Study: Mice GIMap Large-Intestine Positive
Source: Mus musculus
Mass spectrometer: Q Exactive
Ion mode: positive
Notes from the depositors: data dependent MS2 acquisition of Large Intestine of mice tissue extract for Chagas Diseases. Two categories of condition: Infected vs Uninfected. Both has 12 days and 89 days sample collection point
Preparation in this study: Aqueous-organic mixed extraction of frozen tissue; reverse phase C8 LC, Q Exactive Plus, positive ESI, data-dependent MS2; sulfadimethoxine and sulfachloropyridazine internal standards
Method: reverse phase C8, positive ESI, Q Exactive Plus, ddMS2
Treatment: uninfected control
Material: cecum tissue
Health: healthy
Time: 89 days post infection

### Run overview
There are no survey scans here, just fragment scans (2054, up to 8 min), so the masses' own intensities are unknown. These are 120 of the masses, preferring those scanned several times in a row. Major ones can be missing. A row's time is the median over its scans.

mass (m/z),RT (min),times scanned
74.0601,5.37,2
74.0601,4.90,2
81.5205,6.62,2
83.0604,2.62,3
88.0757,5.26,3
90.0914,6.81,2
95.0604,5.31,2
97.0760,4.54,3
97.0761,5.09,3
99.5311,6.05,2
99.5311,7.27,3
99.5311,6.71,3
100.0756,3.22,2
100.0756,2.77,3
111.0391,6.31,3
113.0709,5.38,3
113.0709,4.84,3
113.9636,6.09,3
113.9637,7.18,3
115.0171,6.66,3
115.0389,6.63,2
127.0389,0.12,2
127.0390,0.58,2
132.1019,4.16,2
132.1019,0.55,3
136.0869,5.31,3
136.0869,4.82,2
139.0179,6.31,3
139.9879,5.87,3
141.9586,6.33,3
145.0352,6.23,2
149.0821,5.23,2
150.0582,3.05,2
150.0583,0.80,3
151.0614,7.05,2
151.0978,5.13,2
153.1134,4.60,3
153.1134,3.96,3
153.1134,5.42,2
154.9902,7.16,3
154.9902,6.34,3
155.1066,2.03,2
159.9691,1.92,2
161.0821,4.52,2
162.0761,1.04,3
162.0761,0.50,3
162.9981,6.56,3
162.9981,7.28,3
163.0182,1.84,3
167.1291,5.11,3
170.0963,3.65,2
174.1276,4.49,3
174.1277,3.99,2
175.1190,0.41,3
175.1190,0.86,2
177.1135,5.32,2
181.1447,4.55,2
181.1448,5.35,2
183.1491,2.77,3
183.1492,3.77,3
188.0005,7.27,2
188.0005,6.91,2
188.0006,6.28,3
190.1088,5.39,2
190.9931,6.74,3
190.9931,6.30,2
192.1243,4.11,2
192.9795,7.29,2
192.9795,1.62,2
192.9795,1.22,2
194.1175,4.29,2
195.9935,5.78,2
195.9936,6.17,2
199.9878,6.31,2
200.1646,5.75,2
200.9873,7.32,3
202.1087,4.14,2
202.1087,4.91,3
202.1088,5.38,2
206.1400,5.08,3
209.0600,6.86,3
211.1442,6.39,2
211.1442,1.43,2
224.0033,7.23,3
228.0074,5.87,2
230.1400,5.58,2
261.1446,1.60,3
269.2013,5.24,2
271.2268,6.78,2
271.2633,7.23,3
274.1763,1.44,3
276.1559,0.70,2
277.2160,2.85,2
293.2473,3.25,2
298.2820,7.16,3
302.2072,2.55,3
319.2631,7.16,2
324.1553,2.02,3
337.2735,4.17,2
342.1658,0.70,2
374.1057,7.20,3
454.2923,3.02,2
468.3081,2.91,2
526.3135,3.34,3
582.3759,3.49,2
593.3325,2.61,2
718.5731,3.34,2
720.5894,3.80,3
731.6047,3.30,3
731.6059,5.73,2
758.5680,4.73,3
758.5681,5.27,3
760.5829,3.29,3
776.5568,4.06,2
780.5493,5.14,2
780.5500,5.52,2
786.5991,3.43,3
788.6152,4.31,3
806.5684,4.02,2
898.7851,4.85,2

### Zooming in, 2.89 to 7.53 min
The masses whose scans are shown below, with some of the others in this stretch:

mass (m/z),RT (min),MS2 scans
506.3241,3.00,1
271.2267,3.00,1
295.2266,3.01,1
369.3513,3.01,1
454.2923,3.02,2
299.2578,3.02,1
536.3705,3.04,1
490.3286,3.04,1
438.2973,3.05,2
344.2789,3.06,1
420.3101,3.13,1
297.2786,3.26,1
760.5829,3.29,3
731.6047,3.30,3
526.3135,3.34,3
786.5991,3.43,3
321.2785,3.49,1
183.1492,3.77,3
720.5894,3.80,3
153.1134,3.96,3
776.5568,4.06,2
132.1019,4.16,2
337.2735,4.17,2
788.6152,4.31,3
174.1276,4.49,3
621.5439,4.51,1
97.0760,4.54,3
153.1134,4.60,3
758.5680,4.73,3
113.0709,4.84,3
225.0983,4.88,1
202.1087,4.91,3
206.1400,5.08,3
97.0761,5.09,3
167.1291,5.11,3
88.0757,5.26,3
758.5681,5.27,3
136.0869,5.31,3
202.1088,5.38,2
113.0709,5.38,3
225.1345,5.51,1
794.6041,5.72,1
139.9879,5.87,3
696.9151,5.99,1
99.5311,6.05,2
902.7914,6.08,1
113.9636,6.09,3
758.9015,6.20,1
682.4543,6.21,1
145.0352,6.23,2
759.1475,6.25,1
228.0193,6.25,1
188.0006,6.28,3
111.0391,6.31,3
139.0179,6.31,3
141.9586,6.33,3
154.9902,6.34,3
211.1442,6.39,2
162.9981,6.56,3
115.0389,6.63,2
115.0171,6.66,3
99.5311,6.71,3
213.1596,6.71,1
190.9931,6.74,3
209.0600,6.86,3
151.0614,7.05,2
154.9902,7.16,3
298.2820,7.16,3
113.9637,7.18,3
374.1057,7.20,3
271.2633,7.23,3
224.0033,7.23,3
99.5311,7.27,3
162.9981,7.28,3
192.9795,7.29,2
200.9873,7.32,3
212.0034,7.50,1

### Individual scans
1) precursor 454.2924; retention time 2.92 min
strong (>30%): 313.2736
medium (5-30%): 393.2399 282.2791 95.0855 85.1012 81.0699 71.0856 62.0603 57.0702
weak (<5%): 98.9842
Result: LPE 16:0, C21H44NO7P, [M+H]+; lysophosphatidylethanolamine by its class-specific fragments. Branching and the place of the chain on the backbone are not determined.
Peak formulas, by exact mass: m/z 57.0702 C4H9+; m/z 62.0603 C2H8NO+; m/z 71.0856 C5H11+; m/z 81.0699 C6H9+; m/z 85.1012 C6H13+; m/z 95.0855 C7H11+; m/z 98.9842 H4O4P+; m/z 282.2791 C18H36NO+; m/z 313.2736 C19H37O3+; m/z 393.2399 C19H38O6P+ loss of C2H7NO

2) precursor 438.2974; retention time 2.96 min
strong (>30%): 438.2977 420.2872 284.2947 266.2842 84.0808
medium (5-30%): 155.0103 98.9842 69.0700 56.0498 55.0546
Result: C21H44NO6P, [M+H]+: LPE O-16:1 or an isomer (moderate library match).
Peak formulas, by exact mass: m/z 84.0808 C5H10N+; m/z 98.9842 H4O4P+; m/z 155.0103 C3H8O5P+; m/z 266.2842 C18H36N+; m/z 284.2947 C18H38NO+; m/z 420.2872 C21H43NO5P+ loss of H2O; m/z 438.2977 C21H45NO6P+ (precursor)

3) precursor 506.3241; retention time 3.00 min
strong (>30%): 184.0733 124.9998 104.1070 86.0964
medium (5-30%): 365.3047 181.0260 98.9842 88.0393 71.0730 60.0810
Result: The ion is C25H49NO7P+. Confidence 1.00.
Peak formulas, by exact mass: m/z 60.0810 C3H10N+; m/z 86.0964 C5H12N+; m/z 88.0393 C3H6NO2+; m/z 98.9842 H4O4P+; m/z 104.1070 C5H14NO+; m/z 124.9998 C2H6O4P+; m/z 181.0260 C5H10O5P+; m/z 184.0733 C5H15NO4P+; m/z 365.3047 C23H41O3+

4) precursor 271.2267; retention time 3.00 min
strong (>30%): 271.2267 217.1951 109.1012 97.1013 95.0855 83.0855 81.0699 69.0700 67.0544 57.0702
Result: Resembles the [M+H]+ spectrum of FA 18:2;O (m/z 297.2424); the precursor differs by -C2H2. (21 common, 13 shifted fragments) That gives C16H30O3 ([M+H]+). Reads as C2H2 fewer. Treat the relationship as a lead only.
Peak formulas, by exact mass: m/z 57.0702 C4H9+; m/z 67.0544 C5H7+; m/z 69.0700 C5H9+; m/z 81.0699 C6H9+; m/z 83.0855 C6H11+; m/z 95.0855 C7H11+; m/z 97.1013 C7H13+; m/z 109.1012 C8H13+; m/z 217.1951 C16H25+ loss of 3 H2O; m/z 271.2267 C16H31O3+ (precursor)

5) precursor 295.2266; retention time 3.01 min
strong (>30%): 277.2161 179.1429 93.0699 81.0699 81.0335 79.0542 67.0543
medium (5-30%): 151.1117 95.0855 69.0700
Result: C18H30O3, seen as [M+H]+: FA 18:3;O.
Peak formulas, by exact mass: m/z 67.0543 C5H7+; m/z 69.0700 C5H9+; m/z 79.0542 C6H7+; m/z 81.0335 C5H5O+; m/z 81.0699 C6H9+; m/z 93.0699 C7H9+; m/z 95.0855 C7H11+; m/z 151.1117 C10H15O+; m/z 179.1429 C12H19O+; m/z 277.2161 C18H29O2+ loss of H2O

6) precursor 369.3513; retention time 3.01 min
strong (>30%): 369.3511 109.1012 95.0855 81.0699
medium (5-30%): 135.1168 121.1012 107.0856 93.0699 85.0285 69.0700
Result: The ion is C27H45+. Confidence 1.00. Class: Steroids and steroid derivatives.
Peak formulas, by exact mass: m/z 69.0700 C5H9+; m/z 81.0699 C6H9+; m/z 93.0699 C7H9+; m/z 95.0855 C7H11+; m/z 107.0856 C8H11+; m/z 109.1012 C8H13+; m/z 121.1012 C9H13+; m/z 135.1168 C10H15+; m/z 369.3511 C27H45+ (precursor)

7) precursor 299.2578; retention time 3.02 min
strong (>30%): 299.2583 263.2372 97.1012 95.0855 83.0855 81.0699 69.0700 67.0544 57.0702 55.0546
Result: The ion is C18H35O3+. Confidence 1.00.
Peak formulas, by exact mass: m/z 55.0546 C4H7+; m/z 57.0702 C4H9+; m/z 67.0544 C5H7+; m/z 69.0700 C5H9+; m/z 81.0699 C6H9+; m/z 83.0855 C6H11+; m/z 95.0855 C7H11+; m/z 97.1012 C7H13+; m/z 263.2372 C18H31O+ loss of 2 H2O; m/z 299.2583 C18H35O3+ (precursor)

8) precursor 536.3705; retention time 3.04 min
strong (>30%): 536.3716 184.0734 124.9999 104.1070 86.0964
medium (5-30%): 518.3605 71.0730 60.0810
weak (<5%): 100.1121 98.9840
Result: Fragments are those of a lysophosphatidylcholine. Mass fits LPC 19:1, C27H54NO7P, as [M+H]+. The chain is known only by its carbons and double bonds.
Peak formulas, by exact mass: m/z 60.0810 C3H10N+; m/z 86.0964 C5H12N+; m/z 100.1121 C6H14N+; m/z 104.1070 C5H14NO+; m/z 124.9999 C2H6O4P+; m/z 184.0734 C5H15NO4P+; m/z 518.3605 C27H53NO6P+ loss of H2O; m/z 536.3716 C27H55NO7P+ (precursor)

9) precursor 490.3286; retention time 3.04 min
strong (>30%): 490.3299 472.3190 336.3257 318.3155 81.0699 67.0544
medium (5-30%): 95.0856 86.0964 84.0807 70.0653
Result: Ion C25H49NO6P+, likely [M+H]+ of C25H48NO6P; structure open. Confidence 0.92.
Peak formulas, by exact mass: m/z 67.0544 C5H7+; m/z 70.0653 C4H8N+; m/z 81.0699 C6H9+; m/z 84.0807 C5H10N+; m/z 86.0964 C5H12N+; m/z 95.0856 C7H11+; m/z 318.3155 C22H40N+; m/z 336.3257 C22H42NO+; m/z 472.3190 C25H47NO5P+ loss of H2O; m/z 490.3299 C25H49NO6P+ (precursor)
Chance of each structure for C25H48NO6P [M+H]+: CCCCCC=CCC=CCC=CCCCCCCCNCCOP(=O)(O)OCC(O)CO (in silico) (0.06); something else (0.94)

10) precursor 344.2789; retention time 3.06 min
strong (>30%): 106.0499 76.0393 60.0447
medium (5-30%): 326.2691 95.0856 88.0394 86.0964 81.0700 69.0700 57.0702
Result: [M+H]+ of C19H37NO4. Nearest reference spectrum Ser-C16:0, CCCCCCCCCCCCCCCC(=O)NC(CO)C(=O)O; the fit is partial, so an isomer is as likely. Chain isomers are possible.
Peak formulas, by exact mass: m/z 57.0702 C4H9+; m/z 60.0447 C2H6NO+; m/z 69.0700 C5H9+; m/z 81.0700 C6H9+; m/z 88.0394 C3H6NO2+; m/z 95.0856 C7H11+; m/z 106.0499 C3H8NO3+

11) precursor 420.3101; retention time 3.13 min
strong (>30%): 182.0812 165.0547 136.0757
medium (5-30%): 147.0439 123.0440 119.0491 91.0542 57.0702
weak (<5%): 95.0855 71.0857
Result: Putatively Tyr-C16:0 (C25H41NO4, [M+H]+): CCCCCCCCCCCCCCCC(=O)NC(Cc1ccc(O)cc1)C(=O)O The spectrum does not place double bonds or branches.
Peak formulas, by exact mass: m/z 57.0702 C4H9+; m/z 71.0857 C5H11+; m/z 91.0542 C7H7+; m/z 95.0855 C7H11+; m/z 119.0491 C8H7O+; m/z 123.0440 C7H7O2+; m/z 136.0757 C8H10NO+; m/z 147.0439 C9H7O2+; m/z 165.0547 C9H9O3+; m/z 182.0812 C9H12NO3+

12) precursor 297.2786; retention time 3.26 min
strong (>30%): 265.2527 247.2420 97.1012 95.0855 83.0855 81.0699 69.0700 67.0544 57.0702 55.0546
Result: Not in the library, but it fragments like Methyl 12-hydroxyoctadecanoate (CCCCCCC(O)CCCCCCCCCCC(=O)OC) offset by -18.0106 = -H2O. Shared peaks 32, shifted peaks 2. Ion formula C19H37O2+. Suggests water lost: an anhydro form, or an in-source dehydration ion of the same compound. The scaffold is a hypothesis.
Peak formulas, by exact mass: m/z 55.0546 C4H7+; m/z 57.0702 C4H9+; m/z 67.0544 C5H7+; m/z 69.0700 C5H9+; m/z 81.0699 C6H9+; m/z 83.0855 C6H11+; m/z 95.0855 C7H11+; m/z 97.1012 C7H13+; m/z 247.2420 C18H31+; m/z 265.2527 C18H33O+ loss of CH4O

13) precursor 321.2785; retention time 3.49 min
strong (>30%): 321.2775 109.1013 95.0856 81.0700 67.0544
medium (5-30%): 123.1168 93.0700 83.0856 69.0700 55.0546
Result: The ion is C21H37O2+. Confidence 1.00.
Peak formulas, by exact mass: m/z 55.0546 C4H7+; m/z 67.0544 C5H7+; m/z 69.0700 C5H9+; m/z 81.0700 C6H9+; m/z 83.0856 C6H11+; m/z 93.0700 C7H9+; m/z 95.0856 C7H11+; m/z 109.1013 C8H13+; m/z 123.1168 C9H15+; m/z 321.2775 C21H37O2+ (precursor)

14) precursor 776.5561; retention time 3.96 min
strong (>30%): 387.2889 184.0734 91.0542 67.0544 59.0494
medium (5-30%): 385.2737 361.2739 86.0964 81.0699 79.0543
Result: The ion is C45H79NO7P+. Confidence 0.95.
Peak formulas, by exact mass: m/z 59.0494 C3H7O+; m/z 67.0544 C5H7+; m/z 79.0543 C6H7+; m/z 81.0699 C6H9+; m/z 86.0964 C5H12N+; m/z 91.0542 C7H7+; m/z 184.0734 C5H15NO4P+; m/z 361.2739 C23H37O3+; m/z 385.2737 C25H37O3+; m/z 387.2889 C25H39O3+

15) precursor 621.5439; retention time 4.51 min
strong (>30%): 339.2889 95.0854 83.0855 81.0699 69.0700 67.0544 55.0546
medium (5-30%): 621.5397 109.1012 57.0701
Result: Tentative composition C39H73O5+.
Peak formulas, by exact mass: m/z 55.0546 C4H7+; m/z 57.0701 C4H9+; m/z 67.0544 C5H7+; m/z 69.0700 C5H9+; m/z 81.0699 C6H9+; m/z 83.0855 C6H11+; m/z 95.0854 C7H11+; m/z 109.1012 C8H13+; m/z 339.2889 C21H39O3+; m/z 621.5397 C39H73O5+ (precursor)

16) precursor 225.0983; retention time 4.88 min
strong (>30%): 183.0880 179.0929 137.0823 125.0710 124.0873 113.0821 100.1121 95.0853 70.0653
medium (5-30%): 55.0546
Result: Tentative composition C9H13N4O3+. Confidence 0.71.
Peak formulas, by exact mass: m/z 55.0546 C4H7+; m/z 70.0653 C4H8N+; m/z 95.0853 C7H11+; m/z 113.0821 C4H9N4+; m/z 124.0873 C6H10N3+; m/z 125.0710 C6H9N2O+; m/z 137.0823 C6H9N4+ loss of C3H4O3; m/z 179.0929 C8H11N4O+ loss of CH2O2; m/z 183.0880 C7H11N4O2+ loss of C2H2O

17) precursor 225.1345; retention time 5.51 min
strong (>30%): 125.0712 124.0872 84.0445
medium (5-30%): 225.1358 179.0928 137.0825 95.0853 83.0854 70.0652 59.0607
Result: Tentative composition C10H17N4O2+. Another ion of the same compound would help confirm this. Confidence 0.90.
Peak formulas, by exact mass: m/z 59.0607 C2H7N2+; m/z 70.0652 C4H8N+; m/z 83.0854 C6H11+; m/z 84.0445 C4H6NO+; m/z 95.0853 C7H11+; m/z 124.0872 C6H10N3+; m/z 125.0712 C6H9N2O+; m/z 137.0825 C6H9N4+ loss of C4H8O2; m/z 179.0928 C8H11N4O+ loss of C2H6O; m/z 225.1358 C10H17N4O2+ (precursor)

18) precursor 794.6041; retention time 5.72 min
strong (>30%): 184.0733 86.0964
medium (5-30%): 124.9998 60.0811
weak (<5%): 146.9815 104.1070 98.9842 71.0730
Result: Ion C46H85NO7P+, likely [M+H]+ of C46H84NO7P; structure open. Confidence 0.96. Class: Glycerophospholipids.
Peak formulas, by exact mass: m/z 60.0811 C3H10N+; m/z 86.0964 C5H12N+; m/z 124.9998 C2H6O4P+; m/z 184.0733 C5H15NO4P+

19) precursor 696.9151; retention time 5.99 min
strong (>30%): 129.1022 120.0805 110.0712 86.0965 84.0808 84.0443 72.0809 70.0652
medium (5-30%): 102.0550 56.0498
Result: Low-mass fragments fit 129.1022 C6H13N2O+, 120.0805 C8H10N+, 110.0712 C5H8N3+, 102.0550 C4H8NO2+, 86.0965 C5H12N+, 84.0808 C5H10N+, 84.0443 C4H6NO+, 72.0809 C4H10N+, 70.0652 C4H8N+, 56.0498 C3H6N+. Often a marker: 120.0805 (phenylalanine immonium), 110.0712 (histidine immonium), 86.0965 (leucine or isoleucine immonium); isomers are possible.

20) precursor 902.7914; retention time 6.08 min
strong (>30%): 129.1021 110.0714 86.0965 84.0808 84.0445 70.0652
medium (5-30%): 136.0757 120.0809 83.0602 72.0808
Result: Low-mass fragments fit 136.0757 C8H10NO+, 129.1021 C6H13N2O+, 120.0809 C8H10N+, 110.0714 C5H8N3+, 86.0965 C5H12N+, 84.0808 C5H10N+, 84.0445 C4H6NO+, 83.0602 C4H7N2+, 72.0808 C4H10N+, 70.0652 C4H8N+. Often a marker: 136.0757 (tyrosine immonium), 120.0809 (phenylalanine immonium), 110.0714 (histidine immonium); isomers are possible.

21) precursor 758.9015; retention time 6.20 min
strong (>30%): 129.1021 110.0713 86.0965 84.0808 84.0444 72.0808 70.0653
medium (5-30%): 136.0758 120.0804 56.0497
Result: Low-mass fragments fit 136.0758 C8H10NO+, 129.1021 C6H13N2O+, 120.0804 C8H10N+, 110.0713 C5H8N3+, 86.0965 C5H12N+, 84.0808 C5H10N+, 84.0444 C4H6NO+, 72.0808 C4H10N+, 70.0653 C4H8N+, 56.0497 C3H6N+. Often a marker: 136.0758 (tyrosine immonium), 120.0804 (phenylalanine immonium), 110.0713 (histidine immonium); isomers are possible.

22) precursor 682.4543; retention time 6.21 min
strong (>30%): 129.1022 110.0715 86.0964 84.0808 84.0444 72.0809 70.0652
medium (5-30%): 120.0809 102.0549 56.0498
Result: Low-mass fragments fit 129.1022 C6H13N2O+, 120.0809 C8H10N+, 110.0715 C5H8N3+, 102.0549 C4H8NO2+, 86.0964 C5H12N+, 84.0808 C5H10N+, 84.0444 C4H6NO+, 72.0809 C4H10N+, 70.0652 C4H8N+, 56.0498 C3H6N+. Often a marker: 120.0809 (phenylalanine immonium), 110.0715 (histidine immonium), 86.0964 (leucine or isoleucine immonium); isomers are possible. Ranked ion formulas (unconfirmed): C36H65N3O7P+ 0.22.

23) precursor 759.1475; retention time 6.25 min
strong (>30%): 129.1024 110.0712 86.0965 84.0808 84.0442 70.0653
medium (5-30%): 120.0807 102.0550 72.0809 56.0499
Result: Low-mass fragments fit 129.1024 C6H13N2O+, 120.0807 C8H10N+, 110.0712 C5H8N3+, 102.0550 C4H8NO2+, 86.0965 C5H12N+, 84.0808 C5H10N+, 84.0442 C4H6NO+, 72.0809 C4H10N+, 70.0653 C4H8N+, 56.0499 C3H6N+. Often a marker: 110.0712 (histidine immonium), 84.0808 (lysine or pipecolate immonium), 84.0442 (glutamate or glutamine fragment); isomers are possible.

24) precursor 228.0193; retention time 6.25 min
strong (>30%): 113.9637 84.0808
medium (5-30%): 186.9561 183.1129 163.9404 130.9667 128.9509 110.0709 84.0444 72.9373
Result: Likely inorganic or metal-containing ion. Confidence 0.80.

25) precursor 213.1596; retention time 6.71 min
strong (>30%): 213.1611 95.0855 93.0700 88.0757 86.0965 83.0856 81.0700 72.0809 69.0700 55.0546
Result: Ion C11H21N2O2+, likely [M+H]+ of C11H20N2O2; structure open. Confidence 0.74.
Peak formulas, by exact mass: m/z 55.0546 C4H7+; m/z 69.0700 C5H9+; m/z 72.0809 C4H10N+; m/z 81.0700 C6H9+; m/z 83.0856 C6H11+; m/z 86.0965 C5H12N+; m/z 88.0757 C4H10NO+; m/z 93.0700 C7H9+; m/z 95.0855 C7H11+; m/z 213.1611 C11H21N2O2+ (precursor)

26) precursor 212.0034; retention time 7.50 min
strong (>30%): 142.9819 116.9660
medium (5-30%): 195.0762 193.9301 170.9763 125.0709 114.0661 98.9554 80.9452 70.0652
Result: No confident match or formula.

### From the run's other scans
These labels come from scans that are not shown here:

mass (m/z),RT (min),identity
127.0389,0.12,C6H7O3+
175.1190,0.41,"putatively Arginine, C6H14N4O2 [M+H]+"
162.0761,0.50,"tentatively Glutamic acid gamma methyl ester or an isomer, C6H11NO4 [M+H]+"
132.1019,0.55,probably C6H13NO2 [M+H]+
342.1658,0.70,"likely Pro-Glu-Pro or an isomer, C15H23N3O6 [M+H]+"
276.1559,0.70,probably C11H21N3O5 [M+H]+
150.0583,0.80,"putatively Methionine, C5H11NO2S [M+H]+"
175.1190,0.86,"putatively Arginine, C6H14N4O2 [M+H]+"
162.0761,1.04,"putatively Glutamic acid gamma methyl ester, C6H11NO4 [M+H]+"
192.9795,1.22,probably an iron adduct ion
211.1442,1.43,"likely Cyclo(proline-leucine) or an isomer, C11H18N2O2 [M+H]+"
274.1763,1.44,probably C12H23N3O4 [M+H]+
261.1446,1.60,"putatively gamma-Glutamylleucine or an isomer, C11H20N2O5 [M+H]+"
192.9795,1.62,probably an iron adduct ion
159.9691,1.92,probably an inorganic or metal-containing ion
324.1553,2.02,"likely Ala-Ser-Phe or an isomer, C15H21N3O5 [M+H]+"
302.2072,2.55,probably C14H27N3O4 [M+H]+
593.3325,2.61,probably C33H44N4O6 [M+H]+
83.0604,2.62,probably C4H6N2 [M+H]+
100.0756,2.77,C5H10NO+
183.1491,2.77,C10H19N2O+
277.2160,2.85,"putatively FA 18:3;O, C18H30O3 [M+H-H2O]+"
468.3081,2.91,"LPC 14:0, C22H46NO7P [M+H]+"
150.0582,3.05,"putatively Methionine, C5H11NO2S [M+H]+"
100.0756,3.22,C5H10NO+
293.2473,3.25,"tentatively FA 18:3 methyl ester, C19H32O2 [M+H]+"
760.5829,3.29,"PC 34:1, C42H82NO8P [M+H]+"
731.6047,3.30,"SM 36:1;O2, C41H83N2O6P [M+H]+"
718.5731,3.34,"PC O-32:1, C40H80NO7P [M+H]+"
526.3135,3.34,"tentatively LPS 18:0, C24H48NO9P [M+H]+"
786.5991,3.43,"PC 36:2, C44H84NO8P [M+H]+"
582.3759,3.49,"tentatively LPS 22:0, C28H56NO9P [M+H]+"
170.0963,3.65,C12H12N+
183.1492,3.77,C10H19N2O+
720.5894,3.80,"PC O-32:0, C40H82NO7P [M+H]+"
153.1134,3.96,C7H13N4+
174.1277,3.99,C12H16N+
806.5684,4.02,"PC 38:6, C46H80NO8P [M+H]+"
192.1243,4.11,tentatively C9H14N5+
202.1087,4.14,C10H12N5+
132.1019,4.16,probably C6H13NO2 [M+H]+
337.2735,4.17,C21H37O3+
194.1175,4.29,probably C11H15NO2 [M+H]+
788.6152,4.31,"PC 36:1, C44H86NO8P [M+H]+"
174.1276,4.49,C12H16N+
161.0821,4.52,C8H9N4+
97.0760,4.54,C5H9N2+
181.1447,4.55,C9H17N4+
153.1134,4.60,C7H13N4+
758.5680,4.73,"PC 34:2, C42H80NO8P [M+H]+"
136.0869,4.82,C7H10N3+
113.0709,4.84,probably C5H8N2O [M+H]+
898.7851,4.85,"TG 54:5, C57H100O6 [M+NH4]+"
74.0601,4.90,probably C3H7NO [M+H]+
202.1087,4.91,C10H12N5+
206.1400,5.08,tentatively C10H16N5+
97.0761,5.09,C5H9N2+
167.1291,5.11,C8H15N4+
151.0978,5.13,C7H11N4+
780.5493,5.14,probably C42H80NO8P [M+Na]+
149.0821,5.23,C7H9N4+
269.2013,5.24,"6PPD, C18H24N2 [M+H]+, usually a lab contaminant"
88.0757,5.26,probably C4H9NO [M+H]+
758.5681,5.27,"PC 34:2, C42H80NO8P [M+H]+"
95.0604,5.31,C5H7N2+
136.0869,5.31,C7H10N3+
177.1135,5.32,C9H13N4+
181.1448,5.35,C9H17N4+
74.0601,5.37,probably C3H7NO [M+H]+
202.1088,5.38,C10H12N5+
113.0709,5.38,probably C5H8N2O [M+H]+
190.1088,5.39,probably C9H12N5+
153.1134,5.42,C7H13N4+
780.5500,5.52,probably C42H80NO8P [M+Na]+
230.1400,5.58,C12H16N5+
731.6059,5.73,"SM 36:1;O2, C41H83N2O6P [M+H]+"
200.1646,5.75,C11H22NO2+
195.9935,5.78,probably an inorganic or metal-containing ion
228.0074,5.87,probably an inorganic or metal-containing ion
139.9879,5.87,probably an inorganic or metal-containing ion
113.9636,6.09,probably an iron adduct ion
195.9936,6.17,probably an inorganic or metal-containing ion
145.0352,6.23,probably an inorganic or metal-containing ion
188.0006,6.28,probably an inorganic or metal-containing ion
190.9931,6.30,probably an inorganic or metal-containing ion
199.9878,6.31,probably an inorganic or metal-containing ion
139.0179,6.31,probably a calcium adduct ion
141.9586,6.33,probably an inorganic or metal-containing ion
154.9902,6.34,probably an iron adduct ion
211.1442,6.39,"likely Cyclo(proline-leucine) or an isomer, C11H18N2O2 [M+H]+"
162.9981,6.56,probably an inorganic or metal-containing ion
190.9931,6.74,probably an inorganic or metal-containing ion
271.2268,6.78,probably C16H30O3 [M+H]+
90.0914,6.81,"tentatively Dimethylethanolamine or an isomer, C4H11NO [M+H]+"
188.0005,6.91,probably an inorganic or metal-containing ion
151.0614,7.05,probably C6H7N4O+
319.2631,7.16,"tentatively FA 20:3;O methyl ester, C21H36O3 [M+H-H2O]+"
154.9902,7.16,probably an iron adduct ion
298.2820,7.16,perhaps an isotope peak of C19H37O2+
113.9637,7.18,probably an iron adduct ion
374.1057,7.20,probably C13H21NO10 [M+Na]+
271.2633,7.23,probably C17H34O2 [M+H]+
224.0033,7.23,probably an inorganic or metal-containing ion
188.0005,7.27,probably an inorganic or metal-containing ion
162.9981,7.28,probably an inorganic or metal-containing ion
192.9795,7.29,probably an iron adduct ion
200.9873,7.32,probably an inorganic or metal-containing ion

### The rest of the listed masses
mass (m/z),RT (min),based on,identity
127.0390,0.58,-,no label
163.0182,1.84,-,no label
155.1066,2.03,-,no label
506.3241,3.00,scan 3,C25H49NO7P+
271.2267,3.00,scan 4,probably C16H30O3 [M+H]+
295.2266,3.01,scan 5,"putatively FA 18:3;O, C18H30O3 [M+H]+"
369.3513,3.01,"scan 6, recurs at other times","C27H45+ (perhaps background, or a peak's tail)"
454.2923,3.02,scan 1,"LPE 16:0, C21H44NO7P [M+H]+"
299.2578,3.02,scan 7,C18H35O3+
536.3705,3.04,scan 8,"LPC 19:1, C27H54NO7P [M+H]+"
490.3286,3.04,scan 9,probably C25H48NO6P [M+H]+
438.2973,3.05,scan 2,"tentatively LPE O-16:1 or an isomer, C21H44NO6P [M+H]+"
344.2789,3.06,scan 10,"tentatively Ser-C16:0 or an isomer, C19H37NO4 [M+H]+"
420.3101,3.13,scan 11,"putatively Tyr-C16:0 or an isomer, C25H41NO4 [M+H]+"
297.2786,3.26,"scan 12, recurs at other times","C19H37O2+ (perhaps background, or a peak's tail)"
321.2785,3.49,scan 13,C21H37O2+
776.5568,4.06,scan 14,C45H79NO7P+
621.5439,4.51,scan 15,tentatively C39H73O5+
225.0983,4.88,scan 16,tentatively C9H13N4O3+
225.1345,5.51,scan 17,tentatively C10H17N4O2+
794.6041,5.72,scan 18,probably C46H84NO7P [M+H]+
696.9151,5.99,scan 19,no label
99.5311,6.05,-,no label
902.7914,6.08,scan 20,no label
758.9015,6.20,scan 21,no label
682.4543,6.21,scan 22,no label
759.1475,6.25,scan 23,no label
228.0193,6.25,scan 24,probably an inorganic or metal-containing ion
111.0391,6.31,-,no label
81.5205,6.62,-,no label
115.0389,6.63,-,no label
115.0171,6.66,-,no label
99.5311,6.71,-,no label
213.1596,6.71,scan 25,probably C11H20N2O2 [M+H]+
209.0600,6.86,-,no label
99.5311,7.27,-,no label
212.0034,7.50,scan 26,no label